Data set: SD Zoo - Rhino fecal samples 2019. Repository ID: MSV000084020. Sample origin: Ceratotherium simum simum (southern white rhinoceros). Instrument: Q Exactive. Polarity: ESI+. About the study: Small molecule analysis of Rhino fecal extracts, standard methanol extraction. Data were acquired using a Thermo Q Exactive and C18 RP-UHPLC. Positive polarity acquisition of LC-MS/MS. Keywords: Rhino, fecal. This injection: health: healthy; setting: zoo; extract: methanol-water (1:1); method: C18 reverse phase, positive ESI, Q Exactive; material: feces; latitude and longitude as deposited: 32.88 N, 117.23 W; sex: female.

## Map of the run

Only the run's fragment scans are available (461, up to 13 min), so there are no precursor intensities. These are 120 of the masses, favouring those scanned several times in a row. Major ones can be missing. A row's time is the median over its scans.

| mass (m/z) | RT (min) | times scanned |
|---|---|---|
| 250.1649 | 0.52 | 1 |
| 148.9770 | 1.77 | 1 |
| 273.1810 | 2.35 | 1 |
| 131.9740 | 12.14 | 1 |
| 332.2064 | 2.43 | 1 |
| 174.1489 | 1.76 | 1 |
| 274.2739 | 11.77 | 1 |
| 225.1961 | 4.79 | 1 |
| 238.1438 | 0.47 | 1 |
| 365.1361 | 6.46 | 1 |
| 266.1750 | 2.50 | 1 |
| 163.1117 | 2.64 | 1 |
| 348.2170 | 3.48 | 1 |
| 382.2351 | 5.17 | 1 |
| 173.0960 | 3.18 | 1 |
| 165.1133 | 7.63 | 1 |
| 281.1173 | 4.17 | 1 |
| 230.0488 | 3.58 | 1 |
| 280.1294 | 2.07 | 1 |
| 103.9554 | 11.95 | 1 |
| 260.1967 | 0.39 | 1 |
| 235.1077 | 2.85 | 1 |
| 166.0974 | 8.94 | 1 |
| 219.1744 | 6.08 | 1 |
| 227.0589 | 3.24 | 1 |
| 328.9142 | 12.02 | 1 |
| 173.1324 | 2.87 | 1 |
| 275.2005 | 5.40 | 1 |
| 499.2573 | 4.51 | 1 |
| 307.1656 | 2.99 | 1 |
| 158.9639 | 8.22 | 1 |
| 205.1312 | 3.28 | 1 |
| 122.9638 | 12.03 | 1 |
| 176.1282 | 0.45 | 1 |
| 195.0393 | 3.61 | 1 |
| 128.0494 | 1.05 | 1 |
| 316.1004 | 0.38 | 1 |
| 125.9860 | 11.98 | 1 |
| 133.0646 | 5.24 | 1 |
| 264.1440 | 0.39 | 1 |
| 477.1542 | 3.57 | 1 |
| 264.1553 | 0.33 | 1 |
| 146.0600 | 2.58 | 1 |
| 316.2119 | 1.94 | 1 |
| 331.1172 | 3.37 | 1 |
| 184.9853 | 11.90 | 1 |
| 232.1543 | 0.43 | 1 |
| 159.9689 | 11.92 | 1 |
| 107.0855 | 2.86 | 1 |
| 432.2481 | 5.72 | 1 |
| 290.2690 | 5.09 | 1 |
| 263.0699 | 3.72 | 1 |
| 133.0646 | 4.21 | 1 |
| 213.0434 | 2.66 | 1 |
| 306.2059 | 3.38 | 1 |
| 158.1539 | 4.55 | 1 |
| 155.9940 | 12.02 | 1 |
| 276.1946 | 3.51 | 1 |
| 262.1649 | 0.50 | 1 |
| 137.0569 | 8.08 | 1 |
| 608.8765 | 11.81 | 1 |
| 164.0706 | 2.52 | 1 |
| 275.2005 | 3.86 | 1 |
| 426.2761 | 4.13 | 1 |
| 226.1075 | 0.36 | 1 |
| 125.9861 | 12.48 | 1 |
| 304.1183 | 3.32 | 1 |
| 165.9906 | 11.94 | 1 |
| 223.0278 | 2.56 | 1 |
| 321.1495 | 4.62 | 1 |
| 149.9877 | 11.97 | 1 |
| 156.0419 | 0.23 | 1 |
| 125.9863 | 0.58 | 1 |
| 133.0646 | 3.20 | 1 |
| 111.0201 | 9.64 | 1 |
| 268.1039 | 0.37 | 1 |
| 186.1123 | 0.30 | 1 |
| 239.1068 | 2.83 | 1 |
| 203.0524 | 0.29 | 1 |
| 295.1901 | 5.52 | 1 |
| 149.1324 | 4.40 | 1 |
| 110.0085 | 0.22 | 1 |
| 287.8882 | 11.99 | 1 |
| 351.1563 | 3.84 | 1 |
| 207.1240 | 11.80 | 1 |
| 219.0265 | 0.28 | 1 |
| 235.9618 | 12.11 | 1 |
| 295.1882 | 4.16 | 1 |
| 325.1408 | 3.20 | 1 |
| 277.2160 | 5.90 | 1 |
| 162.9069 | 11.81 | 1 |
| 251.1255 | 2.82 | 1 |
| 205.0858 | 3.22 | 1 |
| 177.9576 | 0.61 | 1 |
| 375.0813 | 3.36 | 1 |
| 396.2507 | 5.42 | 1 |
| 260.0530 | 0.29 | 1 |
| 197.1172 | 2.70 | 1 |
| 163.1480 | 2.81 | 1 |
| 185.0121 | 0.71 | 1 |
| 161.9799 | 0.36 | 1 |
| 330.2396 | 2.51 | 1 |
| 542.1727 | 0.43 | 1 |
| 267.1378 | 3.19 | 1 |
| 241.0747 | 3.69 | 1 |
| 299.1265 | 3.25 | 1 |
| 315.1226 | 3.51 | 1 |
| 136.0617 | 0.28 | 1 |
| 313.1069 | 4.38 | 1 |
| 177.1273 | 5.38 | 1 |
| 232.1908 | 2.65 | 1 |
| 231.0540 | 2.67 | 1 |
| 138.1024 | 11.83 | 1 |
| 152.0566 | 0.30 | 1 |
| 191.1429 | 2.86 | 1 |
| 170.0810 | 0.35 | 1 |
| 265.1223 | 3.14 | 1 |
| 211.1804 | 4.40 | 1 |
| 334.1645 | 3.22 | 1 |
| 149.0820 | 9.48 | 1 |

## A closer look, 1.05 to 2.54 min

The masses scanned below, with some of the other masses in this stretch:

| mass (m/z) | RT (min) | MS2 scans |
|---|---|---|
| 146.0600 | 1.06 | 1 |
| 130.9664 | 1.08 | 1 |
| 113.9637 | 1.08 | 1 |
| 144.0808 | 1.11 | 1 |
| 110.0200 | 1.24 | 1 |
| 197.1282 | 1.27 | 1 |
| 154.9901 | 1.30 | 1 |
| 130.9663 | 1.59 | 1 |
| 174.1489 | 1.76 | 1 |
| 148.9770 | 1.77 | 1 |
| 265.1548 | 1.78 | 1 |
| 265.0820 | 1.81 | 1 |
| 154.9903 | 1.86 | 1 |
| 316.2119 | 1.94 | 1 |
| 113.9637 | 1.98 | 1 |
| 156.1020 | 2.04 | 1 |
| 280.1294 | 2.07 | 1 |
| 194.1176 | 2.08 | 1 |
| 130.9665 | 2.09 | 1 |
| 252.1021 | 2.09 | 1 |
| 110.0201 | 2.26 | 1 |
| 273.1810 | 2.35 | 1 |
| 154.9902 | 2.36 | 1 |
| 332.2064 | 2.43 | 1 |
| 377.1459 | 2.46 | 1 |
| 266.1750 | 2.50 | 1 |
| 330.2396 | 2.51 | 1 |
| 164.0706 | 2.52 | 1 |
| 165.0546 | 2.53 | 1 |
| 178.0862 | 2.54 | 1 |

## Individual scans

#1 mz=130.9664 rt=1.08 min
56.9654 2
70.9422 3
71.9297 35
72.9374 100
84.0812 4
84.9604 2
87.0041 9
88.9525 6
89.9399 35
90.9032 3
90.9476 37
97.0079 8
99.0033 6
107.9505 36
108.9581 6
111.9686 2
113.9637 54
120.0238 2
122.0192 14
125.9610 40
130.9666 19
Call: Reads as inorganic or metal-containing ion.

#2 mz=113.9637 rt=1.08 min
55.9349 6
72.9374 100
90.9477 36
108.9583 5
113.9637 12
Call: Reads as inorganic or metal-containing ion.

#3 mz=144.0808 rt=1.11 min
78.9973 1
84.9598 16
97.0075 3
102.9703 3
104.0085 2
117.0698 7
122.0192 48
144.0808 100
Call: Ion formula probably C10H10N+. May be an in-source fragment.

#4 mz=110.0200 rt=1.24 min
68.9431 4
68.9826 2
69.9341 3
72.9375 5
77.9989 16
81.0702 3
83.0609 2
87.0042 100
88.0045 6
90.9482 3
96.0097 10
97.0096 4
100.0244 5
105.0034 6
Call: Reads as inorganic or metal-containing ion.

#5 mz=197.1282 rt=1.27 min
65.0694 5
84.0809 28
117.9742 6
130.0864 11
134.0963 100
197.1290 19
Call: [M+H]+ of C10H16N2O2, probably alpha-Amino-1H-pyrrole-1-hexanoic acid, NC(CCCCn1cccc1)C(=O)O.
Ranked candidates for C10H16N2O2 [M+H]+: alpha-Amino-1H-pyrrole-1-hexanoic acid, NC(CCCCn1cccc1)C(=O)O, p=0.71 | not listed, p=0.29
Peaks: 197.1290 precursor | 134.0963 C9H12N+ loss of CH5NO2 | 130.0864 C6H12NO2+ (*CCCCC(N)C(=O)O) | 84.0809 C5H10N+ loss of C5H7NO2

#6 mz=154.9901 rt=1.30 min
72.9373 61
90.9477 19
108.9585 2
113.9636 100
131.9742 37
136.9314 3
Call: Reads as inorganic or metal-containing ion.

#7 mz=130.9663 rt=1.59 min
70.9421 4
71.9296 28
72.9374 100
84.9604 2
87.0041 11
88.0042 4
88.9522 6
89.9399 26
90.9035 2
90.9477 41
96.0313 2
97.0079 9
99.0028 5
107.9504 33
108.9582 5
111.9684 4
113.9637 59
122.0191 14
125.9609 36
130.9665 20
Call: Reads as inorganic or metal-containing ion.

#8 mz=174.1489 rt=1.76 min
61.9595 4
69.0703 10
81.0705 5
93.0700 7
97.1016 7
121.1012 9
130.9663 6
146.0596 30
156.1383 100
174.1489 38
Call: Tentatively 9-aminononanoic acid, NCCCCCCCCC(=O)O (C9H19NO2, [M+H]+).
Ranked candidates for C9H19NO2 [M+H]+: 9-aminononanoic acid, NCCCCCCCCC(=O)O, p=0.66 | not listed, p=0.34
Peaks: 174.1489 precursor | 156.1383 C9H18NO+ loss of H2O | 121.1012 C9H13+ loss of 2 H2O + NH3 | 97.1016 C7H13+ loss of C2H7NO2 | 93.0700 C7H9+ | 81.0705 C6H9+ | 69.0703 C5H9+ loss of C4H11NO2

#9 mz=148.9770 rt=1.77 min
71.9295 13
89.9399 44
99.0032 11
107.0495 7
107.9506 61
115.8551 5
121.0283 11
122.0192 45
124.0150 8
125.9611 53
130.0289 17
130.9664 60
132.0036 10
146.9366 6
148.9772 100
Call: Reads as inorganic or metal-containing ion.

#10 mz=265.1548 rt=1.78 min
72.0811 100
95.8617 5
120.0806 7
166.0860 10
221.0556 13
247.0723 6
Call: [M+H]+ of C14H20N2O3; a weak lead is Valylphenylalanine, CC(C)C(N)C(=O)NC(Cc1ccccc1)C(=O)O or something close to it.
Peaks: 166.0860 C9H12NO2+ loss of C5H9NO | 120.0806 C8H10N+ loss of C6H11NO3 | 72.0811 C4H10N+ loss of C10H11NO3

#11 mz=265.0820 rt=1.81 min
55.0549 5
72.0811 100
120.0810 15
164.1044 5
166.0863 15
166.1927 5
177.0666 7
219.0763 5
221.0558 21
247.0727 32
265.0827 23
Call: Ion formula probably C12H13N2O5+.

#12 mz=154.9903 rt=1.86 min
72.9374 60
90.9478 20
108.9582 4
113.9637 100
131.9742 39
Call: Reads as inorganic or metal-containing ion.

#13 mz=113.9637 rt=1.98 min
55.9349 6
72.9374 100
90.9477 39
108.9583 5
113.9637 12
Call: Reads as inorganic or metal-containing ion.

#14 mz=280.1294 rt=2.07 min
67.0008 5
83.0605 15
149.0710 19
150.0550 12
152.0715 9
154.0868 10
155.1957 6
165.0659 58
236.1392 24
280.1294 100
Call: Formula candidates: C13H18N3O4+, score 0.66. The first would be C13H17N3O4 as [M+H]+. Assuming C13H18N3O4+: fragments: 236.1392 C12H18N3O2+, 165.0659 C8H9N2O2+, 154.0868 C8H12NO2+, 152.0715 C8H10NO2+, 150.0550 C8H8NO2+, 149.0710 C8H9N2O+, 83.0605 C4H7N2+. Mass differences fit CO2 to 236.1392.

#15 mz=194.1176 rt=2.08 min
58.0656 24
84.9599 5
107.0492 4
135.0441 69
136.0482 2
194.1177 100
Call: Tentatively (4-carboxyphenyl)methyl-trimethylazanium, C[N+](C)(C)Cc1ccc(C(=O)O)cc1 (C11H16NO2, [M]+).
Ranked candidates for C11H16NO2 [M]+: (4-carboxyphenyl)methyl-trimethylazanium, C[N+](C)(C)Cc1ccc(C(=O)O)cc1, p=0.58 | (3-carboxyphenyl)methyl-trimethylazanium, C[N+](C)(C)Cc1cccc(C(=O)O)c1, p=0.06 | not listed, p=0.36
Peaks: 194.1177 precursor | 135.0441 C8H7O2+ loss of C3H9N | 107.0492 C7H7O+ loss of C4H9NO | 58.0656 C3H8N+ loss of C8H8O2

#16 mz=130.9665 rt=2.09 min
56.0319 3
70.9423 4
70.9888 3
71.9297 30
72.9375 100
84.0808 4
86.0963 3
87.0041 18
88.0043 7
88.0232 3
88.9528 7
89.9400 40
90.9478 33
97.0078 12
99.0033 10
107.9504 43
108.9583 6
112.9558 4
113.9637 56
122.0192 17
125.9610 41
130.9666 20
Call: Reads as inorganic or metal-containing ion.

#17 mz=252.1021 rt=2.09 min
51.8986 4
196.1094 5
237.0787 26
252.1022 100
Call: Ion formula probably C16H14NO2+.
Peaks: 252.1022 precursor | 237.0787 C15H11NO2+•

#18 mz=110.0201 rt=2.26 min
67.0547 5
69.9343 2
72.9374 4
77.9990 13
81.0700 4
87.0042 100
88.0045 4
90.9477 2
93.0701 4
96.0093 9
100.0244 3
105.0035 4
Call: Reads as inorganic or metal-containing ion. A better scan would help confirm this.

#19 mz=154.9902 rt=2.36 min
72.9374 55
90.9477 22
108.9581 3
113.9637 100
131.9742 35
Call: Reads as inorganic or metal-containing ion.

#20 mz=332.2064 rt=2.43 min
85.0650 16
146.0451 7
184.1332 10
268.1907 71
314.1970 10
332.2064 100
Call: Ion C16H30NO6+, likely [M+H]+ of C16H29NO6; structure open. A better scan would help confirm this.
Peaks: 332.2064 precursor | 314.1970 C16H28NO5+ loss of H2O | 268.1907 C15H26NO3+ loss of CH2O2 + H2O | 184.1332 C10H18NO2+ loss of C6H12O4 | 146.0451 C5H8NO4+ loss of C11H22O2 | 85.0650 C5H9O+

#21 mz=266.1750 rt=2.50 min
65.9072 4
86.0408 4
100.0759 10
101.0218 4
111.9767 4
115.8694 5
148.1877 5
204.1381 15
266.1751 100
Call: Ion formula probably C15H24NO3+.

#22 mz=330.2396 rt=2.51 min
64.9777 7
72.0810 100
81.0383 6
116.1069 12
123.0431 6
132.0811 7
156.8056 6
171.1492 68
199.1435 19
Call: Ion C16H32N3O4+, likely [M+H]+ of C16H31N3O4; structure open.
Ranked candidates for C16H31N3O4 [M+H]+: Val-Val-Leu, CC(C)CC(NC(=O)C(NC(=O)C(N)C(C)C)C(C)C)C(=O)O, p=0.29 | Val-Val-Ile, CCC(C)C(NC(=O)C(NC(=O)C(N)C(C)C)C(C)C)C(=O)O, p=0.18 | not listed, p=0.53
Peaks: 199.1435 C10H19N2O2+ loss of C6H13NO2 | 171.1492 C9H19N2O+ loss of C7H13NO3 | 132.0811 C9H10N+ | 116.1069 C6H14NO+ | 72.0810 C4H10N+

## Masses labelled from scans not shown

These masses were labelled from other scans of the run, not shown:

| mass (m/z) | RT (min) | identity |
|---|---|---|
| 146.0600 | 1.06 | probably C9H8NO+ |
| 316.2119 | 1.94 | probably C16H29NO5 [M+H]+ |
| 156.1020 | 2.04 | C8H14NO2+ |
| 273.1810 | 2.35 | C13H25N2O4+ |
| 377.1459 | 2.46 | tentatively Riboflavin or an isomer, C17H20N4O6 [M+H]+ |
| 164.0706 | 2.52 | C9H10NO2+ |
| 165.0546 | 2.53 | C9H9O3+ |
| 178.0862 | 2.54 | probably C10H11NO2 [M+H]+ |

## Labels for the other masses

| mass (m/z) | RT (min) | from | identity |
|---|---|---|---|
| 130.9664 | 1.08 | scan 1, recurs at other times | probably an inorganic or metal-containing ion (perhaps background, or a peak's tail) |
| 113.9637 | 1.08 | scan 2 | probably an inorganic or metal-containing ion |
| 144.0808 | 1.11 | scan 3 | tentatively C10H10N+ |
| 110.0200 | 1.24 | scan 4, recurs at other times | probably an inorganic or metal-containing ion (perhaps background, or a peak's tail) |
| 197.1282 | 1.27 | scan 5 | likely alpha-Amino-1H-pyrrole-1-hexanoic acid, C10H16N2O2 [M+H]+ |
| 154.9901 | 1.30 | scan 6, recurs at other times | probably an inorganic or metal-containing ion (perhaps background, or a peak's tail) |
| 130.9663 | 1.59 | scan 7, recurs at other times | probably an inorganic or metal-containing ion (perhaps background, or a peak's tail) |
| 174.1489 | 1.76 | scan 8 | tentatively 9-aminononanoic acid, C9H19NO2 [M+H]+ |
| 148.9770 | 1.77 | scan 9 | probably an inorganic or metal-containing ion |
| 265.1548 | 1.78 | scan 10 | tentatively Valylphenylalanine or an isomer, C14H20N2O3 [M+H]+ |
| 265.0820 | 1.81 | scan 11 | tentatively C12H13N2O5+ |
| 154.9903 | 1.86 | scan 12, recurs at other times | probably an inorganic or metal-containing ion (perhaps background, or a peak's tail) |
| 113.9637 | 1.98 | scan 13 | probably an inorganic or metal-containing ion |
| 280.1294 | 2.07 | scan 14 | unassigned |
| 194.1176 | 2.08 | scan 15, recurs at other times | tentatively (4-carboxyphenyl)methyl-trimethylazanium, C11H16NO2 [M]+, usually a lab contaminant (perhaps background, or a peak's tail) |
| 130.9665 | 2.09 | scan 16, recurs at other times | probably an inorganic or metal-containing ion (perhaps background, or a peak's tail) |
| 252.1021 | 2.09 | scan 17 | tentatively C16H14NO2+ |
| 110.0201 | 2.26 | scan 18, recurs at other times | probably an inorganic or metal-containing ion (perhaps background, or a peak's tail) |
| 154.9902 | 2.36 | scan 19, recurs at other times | probably an inorganic or metal-containing ion (perhaps background, or a peak's tail) |
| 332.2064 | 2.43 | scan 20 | probably C16H29NO6 [M+H]+ |
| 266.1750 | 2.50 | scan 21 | tentatively C15H24NO3+ |
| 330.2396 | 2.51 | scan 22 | probably C16H31N3O4 [M+H]+ |